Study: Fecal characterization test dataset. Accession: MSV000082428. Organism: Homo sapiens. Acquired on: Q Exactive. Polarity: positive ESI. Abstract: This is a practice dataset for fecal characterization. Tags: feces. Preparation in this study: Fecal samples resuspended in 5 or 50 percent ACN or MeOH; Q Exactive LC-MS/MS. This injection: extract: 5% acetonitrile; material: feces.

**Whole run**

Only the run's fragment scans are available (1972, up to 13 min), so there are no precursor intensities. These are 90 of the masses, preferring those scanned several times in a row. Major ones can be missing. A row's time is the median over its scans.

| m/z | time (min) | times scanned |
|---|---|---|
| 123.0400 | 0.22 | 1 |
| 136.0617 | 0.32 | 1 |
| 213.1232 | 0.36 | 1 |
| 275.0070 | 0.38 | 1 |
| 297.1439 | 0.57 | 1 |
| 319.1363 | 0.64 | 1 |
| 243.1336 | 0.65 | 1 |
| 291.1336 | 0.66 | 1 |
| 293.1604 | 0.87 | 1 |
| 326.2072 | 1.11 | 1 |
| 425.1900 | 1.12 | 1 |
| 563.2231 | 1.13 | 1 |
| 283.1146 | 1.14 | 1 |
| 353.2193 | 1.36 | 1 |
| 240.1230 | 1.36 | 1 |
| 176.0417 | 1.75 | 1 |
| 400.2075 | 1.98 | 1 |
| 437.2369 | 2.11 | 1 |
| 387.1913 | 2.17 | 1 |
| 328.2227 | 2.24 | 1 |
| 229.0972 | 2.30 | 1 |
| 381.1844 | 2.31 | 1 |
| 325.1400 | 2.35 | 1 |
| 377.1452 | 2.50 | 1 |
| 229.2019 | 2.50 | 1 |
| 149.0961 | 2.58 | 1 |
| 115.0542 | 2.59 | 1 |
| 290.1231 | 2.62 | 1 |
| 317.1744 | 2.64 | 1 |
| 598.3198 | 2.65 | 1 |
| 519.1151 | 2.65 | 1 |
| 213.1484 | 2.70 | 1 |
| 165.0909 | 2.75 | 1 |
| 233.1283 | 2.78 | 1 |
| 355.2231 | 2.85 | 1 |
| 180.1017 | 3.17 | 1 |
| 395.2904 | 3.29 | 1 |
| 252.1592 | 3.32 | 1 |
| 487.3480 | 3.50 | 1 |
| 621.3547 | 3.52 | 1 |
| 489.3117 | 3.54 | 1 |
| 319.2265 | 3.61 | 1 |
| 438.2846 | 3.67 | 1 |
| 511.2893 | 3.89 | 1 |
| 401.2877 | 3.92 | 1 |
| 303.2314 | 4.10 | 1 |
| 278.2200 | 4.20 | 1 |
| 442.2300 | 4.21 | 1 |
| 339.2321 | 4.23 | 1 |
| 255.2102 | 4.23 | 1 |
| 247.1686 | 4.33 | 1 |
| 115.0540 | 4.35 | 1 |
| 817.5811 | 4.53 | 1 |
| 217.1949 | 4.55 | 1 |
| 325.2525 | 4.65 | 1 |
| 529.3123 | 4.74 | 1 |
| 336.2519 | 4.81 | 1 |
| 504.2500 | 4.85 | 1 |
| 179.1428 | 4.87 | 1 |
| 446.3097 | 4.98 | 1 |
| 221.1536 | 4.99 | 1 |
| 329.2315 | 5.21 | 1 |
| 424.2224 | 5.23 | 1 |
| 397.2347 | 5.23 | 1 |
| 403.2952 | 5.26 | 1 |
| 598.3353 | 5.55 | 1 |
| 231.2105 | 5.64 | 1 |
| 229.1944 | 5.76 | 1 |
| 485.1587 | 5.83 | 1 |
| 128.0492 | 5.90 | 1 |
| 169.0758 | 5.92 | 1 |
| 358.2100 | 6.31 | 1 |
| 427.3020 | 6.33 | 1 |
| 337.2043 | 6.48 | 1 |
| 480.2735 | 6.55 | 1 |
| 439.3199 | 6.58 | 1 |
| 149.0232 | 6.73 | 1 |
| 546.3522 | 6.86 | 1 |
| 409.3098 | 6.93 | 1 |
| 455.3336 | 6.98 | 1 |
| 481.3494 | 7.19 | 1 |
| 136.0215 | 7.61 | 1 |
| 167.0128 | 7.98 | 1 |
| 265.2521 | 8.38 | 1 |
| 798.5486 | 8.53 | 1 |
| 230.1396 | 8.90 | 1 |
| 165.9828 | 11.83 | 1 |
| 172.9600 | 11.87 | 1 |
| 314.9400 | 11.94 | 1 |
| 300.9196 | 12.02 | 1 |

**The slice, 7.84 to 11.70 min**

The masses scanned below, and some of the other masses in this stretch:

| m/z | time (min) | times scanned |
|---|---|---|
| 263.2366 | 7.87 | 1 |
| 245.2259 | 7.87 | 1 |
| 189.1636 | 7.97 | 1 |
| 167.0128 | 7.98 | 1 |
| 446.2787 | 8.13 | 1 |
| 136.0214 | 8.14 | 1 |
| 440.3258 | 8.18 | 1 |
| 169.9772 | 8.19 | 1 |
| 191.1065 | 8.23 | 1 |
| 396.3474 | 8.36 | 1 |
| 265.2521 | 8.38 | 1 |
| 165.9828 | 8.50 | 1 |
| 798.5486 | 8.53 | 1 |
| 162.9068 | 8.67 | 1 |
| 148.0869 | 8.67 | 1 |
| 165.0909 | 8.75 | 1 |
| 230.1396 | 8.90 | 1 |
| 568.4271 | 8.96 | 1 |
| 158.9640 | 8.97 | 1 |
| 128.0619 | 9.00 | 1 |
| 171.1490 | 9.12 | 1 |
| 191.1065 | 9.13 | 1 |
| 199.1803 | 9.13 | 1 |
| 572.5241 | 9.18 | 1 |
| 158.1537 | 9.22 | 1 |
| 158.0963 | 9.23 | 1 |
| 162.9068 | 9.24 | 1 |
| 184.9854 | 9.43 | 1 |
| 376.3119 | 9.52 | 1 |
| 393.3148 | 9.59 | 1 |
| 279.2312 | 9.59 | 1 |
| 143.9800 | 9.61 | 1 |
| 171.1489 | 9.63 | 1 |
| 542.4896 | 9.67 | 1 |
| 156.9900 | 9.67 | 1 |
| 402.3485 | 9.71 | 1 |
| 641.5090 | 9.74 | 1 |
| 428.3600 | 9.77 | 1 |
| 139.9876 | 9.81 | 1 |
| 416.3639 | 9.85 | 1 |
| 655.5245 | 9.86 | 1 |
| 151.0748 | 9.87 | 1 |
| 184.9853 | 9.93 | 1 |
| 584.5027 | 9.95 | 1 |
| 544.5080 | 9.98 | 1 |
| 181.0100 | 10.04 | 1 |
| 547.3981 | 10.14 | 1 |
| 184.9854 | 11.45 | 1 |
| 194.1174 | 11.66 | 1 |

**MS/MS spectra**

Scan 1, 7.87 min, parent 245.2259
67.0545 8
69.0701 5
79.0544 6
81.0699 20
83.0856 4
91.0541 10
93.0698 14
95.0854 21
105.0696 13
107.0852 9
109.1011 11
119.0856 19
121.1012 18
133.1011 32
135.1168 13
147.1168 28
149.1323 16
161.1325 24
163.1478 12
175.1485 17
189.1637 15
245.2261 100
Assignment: Ion formula C18H29+; adduct and structure open.
Annotated peaks:
245.2261 = C18H29+ precursor
189.1637 = C14H21+ (loss of C4H8)
175.1485 = C13H19+ (loss of C5H10)
163.1478 = C12H19+ (loss of C6H10)
161.1325 = C12H17+ (loss of C6H12)
149.1323 = C11H17+ (loss of C7H12)
147.1168 = C11H15+ (loss of C7H14)
135.1168 = C10H15+
133.1011 = C10H13+
121.1012 = C9H13+
119.0856 = C9H11+
109.1011 = C8H13+
107.0852 = C8H11+
105.0696 = C8H9+
95.0854 = C7H11+
93.0698 = C7H9+
91.0541 = C7H7+
83.0856 = C6H11+
81.0699 = C6H9+
79.0544 = C6H7+
69.0701 = C5H9+
67.0545 = C5H7+

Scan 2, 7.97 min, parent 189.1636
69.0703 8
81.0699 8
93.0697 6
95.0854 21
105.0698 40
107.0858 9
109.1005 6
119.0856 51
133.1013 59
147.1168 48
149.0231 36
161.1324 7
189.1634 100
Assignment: Ion formula C14H21+; adduct and structure open.
Annotated peaks:
189.1634 = C14H21+ precursor
161.1324 = C12H17+ (loss of C2H4)
147.1168 = C11H15+ (loss of C3H6)
133.1013 = C10H13+ (loss of C4H8)
119.0856 = C9H11+ (loss of C5H10)
109.1005 = C8H13+ (loss of C6H8)
107.0858 = C8H11+ (loss of C6H10)
105.0698 = C8H9+ (loss of C6H12)
95.0854 = C7H11+ (loss of C7H10)
93.0697 = C7H9+ (loss of C7H12)
81.0699 = C6H9+
69.0703 = C5H9+

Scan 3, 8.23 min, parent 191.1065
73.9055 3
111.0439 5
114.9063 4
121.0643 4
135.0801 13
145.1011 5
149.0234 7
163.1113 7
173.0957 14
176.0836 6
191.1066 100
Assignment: Ion formula C12H15O2+; adduct and structure open.
Annotated peaks:
191.1066 = C12H15O2+ precursor
176.0836 = C11H12O2+•
173.0957 = C12H13O+ (loss of H2O)
163.1113 = C11H15O+ (loss of CO)
145.1011 = C11H13+ (loss of CH2O2)
135.0801 = C9H11O+ (loss of C3H4O)
121.0643 = C8H9O+ (loss of C4H6O)
111.0439 = C6H7O2+ (loss of C6H8)

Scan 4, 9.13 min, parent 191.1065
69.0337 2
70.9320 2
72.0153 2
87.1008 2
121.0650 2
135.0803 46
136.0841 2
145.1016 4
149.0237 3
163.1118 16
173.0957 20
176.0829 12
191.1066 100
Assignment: Ion formula C12H15O2+; adduct and structure open.
Annotated peaks:
191.1066 = C12H15O2+ precursor
176.0829 = C11H12O2+•
173.0957 = C12H13O+ (loss of H2O)
163.1118 = C11H15O+ (loss of CO)
145.1016 = C11H13+ (loss of CH2O2)
135.0803 = C9H11O+ (loss of C3H4O)
121.0650 = C8H9O+ (loss of C4H6O)
69.0337 = C4H5O+

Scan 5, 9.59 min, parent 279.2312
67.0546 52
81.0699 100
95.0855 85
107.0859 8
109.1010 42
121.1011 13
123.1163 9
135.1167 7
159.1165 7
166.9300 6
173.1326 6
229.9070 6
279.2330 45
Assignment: Ion formula C18H31O2+; adduct and structure open. Class: Fatty Acyls.
Annotated peaks:
279.2330 = C18H31O2+ precursor
135.1167 = C10H15+
123.1163 = C9H15+
121.1011 = C9H13+
109.1010 = C8H13+
107.0859 = C8H11+
95.0855 = C7H11+
81.0699 = C6H9+
67.0546 = C5H7+

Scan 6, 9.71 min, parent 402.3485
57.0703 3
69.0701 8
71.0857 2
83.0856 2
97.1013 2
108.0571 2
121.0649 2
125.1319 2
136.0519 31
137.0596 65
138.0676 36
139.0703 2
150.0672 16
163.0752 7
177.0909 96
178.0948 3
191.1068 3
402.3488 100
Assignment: Small ions: 69.0701 C5H9+. Tentative formulas, best first: C23H49NO2P+, score 0.17.

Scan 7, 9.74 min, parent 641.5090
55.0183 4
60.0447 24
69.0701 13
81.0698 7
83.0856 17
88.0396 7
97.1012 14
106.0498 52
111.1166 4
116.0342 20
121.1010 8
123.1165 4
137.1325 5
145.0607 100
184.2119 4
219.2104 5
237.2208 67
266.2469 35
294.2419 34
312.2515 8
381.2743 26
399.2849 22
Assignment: Ion C36H69N2O7+, likely [M+H]+ of C36H68N2O7; structure open. Class: Carboxylic acids and derivatives.
Annotated peaks:
399.2849 = C21H39N2O5+
381.2743 = C21H37N2O4+
294.2419 = C18H32NO2+
266.2469 = C17H32NO+
237.2208 = C16H29O+
219.2104 = C16H27+
145.0607 = C5H9N2O3+
137.1325 = C10H17+
123.1165 = C9H15+
121.1010 = C9H13+
116.0342 = C4H6NO3+
111.1166 = C8H15+
106.0498 = C3H8NO3+
97.1012 = C7H13+
88.0396 = C3H6NO2+
83.0856 = C6H11+
81.0698 = C6H9+
69.0701 = C5H9+
60.0447 = C2H6NO+
Chance of each structure for C36H68N2O7 [M+H]+:
CC(C)CCCCCCCCCCCC(=O)OC(CCCCCCCCCCC(C)C)CC(=O)NCC(=O)NC(CO)C(=O)O 0.10
Topostin D (D640), CCCCCCCCCCCCCC(CC(=O)NCC(=O)NC(CO)C(=O)O)OC(=O)CCCCCCCCCCCC(C)C 0.08
other 0.82

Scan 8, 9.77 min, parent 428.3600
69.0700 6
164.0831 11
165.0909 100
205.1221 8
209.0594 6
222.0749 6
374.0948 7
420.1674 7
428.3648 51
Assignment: Best ion formula, uncertain: C29H47O2+. What was isolated is the M+1 isotope of that ion.

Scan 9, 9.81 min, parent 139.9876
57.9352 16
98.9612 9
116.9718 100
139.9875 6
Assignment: Reads as inorganic or metal-containing ion.

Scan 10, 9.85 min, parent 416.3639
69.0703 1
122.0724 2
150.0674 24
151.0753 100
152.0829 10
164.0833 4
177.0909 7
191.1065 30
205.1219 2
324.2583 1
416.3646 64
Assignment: Tentative formulas, best first: C24H51NO2P+, score 0.08.

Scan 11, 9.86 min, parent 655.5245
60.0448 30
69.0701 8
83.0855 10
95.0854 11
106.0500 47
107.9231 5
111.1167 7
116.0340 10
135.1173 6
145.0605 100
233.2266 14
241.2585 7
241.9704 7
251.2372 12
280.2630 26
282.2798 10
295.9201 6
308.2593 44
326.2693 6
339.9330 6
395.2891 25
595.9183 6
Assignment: Ion C37H71N2O7+, likely [M+H]+ of C37H70N2O7; structure open.
Annotated peaks:
395.2891 = C22H39N2O4+
326.2693 = C19H36NO3+
308.2593 = C19H34NO2+
282.2798 = C18H36NO+
280.2630 = C18H34NO+
251.2372 = C17H31O+
233.2266 = C17H29+
145.0605 = C5H9N2O3+
135.1173 = C10H15+
116.0340 = C4H6NO3+
111.1167 = C8H15+
106.0500 = C3H8NO3+
95.0854 = C7H11+
83.0855 = C6H11+
69.0701 = C5H9+
60.0448 = C2H6NO+

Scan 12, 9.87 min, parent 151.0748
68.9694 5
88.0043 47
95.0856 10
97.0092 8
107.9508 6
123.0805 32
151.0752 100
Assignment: Ion formula C9H11O2+; adduct and structure open. A better scan would help confirm this.

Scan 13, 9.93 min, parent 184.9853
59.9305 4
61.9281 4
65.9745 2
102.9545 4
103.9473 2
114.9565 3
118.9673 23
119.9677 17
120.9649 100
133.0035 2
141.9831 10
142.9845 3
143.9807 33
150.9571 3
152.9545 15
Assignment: Reads as inorganic or metal-containing ion.

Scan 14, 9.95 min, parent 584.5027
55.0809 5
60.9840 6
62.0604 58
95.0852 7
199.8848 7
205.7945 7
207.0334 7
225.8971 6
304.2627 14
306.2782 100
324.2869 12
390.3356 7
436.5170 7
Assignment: Best ion formula, uncertain: C38H66NO3+. A better scan would help confirm this.
Annotated peaks:
390.3356 = C25H44NO2+
306.2782 = C20H36NO+
304.2627 = C20H34NO+
95.0852 = C7H11+
62.0604 = C2H8NO+

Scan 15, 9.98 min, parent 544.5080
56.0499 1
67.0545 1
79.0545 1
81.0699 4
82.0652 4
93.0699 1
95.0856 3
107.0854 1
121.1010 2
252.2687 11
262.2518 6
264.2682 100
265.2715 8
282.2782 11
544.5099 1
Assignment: [M+H-H2O]+ of Cer 18:1;O2/18:2, C36H67NO3 (rule-based lipid annotation).
Annotated peaks:
544.5099 = C36H66NO2+ precursor
282.2782 = C18H36NO+
264.2682 = C18H34N+
262.2518 = C18H32N+
252.2687 = C17H34N+

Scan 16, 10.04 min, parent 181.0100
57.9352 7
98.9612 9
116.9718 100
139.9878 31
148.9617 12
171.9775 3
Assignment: Reads as inorganic or metal-containing ion.

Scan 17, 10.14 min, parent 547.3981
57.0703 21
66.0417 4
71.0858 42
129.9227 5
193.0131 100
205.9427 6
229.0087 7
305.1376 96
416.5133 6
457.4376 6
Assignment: Ion C33H55O6+, likely [M+H]+ of C33H54O6; structure open. Class: Benzene and substituted derivatives.
Annotated peaks:
305.1376 = C17H21O5+
193.0131 = C9H5O5+
71.0858 = C5H11+
57.0703 = C4H9+

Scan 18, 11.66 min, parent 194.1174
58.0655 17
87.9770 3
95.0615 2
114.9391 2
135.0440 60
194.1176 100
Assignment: Ion C11H16NO2+, likely [M+H]+ of C11H15NO2; structure open.
Annotated peaks:
194.1176 = C11H16NO2+ precursor
135.0440 = C8H7O2+ (loss of C3H9N)
58.0655 = C3H8N+
Chance of each structure for C11H15NO2 [M+H]+:
1,3-Benzodioxolylbutanamine, CCC(N)Cc1ccc2c(c1)OCO2 0.12
CNC(C)Cc1cccc(C(=O)O)c1 (in silico) 0.06
3-[[ethyl(methyl)amino]methyl]benzoic acid, CCN(C)Cc1cccc(C(=O)O)c1 0.05
other 0.77

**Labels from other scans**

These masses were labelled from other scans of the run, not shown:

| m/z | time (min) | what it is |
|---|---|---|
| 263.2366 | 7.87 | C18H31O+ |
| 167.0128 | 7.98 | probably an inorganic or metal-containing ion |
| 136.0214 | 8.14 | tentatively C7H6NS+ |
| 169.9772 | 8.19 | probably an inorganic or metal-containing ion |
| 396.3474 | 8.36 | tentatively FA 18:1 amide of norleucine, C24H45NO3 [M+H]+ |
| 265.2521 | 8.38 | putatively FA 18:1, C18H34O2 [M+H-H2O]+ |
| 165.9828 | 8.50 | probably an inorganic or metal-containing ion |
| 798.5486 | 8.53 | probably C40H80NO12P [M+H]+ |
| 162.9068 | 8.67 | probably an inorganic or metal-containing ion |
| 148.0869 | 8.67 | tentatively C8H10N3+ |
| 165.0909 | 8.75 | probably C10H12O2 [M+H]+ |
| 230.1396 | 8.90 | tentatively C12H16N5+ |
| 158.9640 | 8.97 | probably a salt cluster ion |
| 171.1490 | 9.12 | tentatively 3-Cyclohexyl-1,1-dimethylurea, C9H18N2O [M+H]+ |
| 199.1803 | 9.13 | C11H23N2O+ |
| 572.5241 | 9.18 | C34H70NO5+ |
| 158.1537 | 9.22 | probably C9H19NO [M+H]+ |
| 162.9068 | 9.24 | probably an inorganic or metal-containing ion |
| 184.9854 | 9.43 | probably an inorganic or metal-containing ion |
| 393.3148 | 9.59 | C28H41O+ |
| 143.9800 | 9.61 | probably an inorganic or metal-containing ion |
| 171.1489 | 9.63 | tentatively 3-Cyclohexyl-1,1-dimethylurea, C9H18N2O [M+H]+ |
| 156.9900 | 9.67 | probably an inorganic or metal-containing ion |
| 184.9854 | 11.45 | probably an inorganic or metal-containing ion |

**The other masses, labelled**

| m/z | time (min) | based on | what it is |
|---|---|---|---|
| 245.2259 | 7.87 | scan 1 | C18H29+ |
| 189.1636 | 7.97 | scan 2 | C14H21+ |
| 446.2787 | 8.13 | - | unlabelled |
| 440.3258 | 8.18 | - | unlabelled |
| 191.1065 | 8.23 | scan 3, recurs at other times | C12H15O2+ (perhaps background, or a peak's tail) |
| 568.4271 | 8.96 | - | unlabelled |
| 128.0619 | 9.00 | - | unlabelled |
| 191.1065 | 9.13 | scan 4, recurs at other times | C12H15O2+ (perhaps background, or a peak's tail) |
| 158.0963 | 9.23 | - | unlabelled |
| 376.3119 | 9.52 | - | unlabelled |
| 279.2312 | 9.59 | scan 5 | C18H31O2+ |
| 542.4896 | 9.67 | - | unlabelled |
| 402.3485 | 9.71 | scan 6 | unlabelled |
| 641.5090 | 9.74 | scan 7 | probably C36H68N2O7 [M+H]+ |
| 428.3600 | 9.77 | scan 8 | perhaps an isotope peak of C29H47O2+ |
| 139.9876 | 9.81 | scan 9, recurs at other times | probably an inorganic or metal-containing ion (perhaps background, or a peak's tail) |
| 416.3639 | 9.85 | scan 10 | unlabelled |
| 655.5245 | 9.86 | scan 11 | probably C37H70N2O7 [M+H]+ |
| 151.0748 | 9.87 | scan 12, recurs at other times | probably C9H11O2+ (perhaps background, or a peak's tail) |
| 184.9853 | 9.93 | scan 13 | probably an inorganic or metal-containing ion |
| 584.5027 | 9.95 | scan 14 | tentatively C38H66NO3+ |
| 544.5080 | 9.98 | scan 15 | Cer 18:1;O2/18:2, C36H67NO3 [M+H-H2O]+ |
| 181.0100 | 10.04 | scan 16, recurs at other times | probably an inorganic or metal-containing ion (perhaps background, or a peak's tail) |
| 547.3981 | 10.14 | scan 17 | probably C33H54O6 [M+H]+ |
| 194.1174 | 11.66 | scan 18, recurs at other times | probably C11H15NO2 [M+H]+ (perhaps background, or a peak's tail) |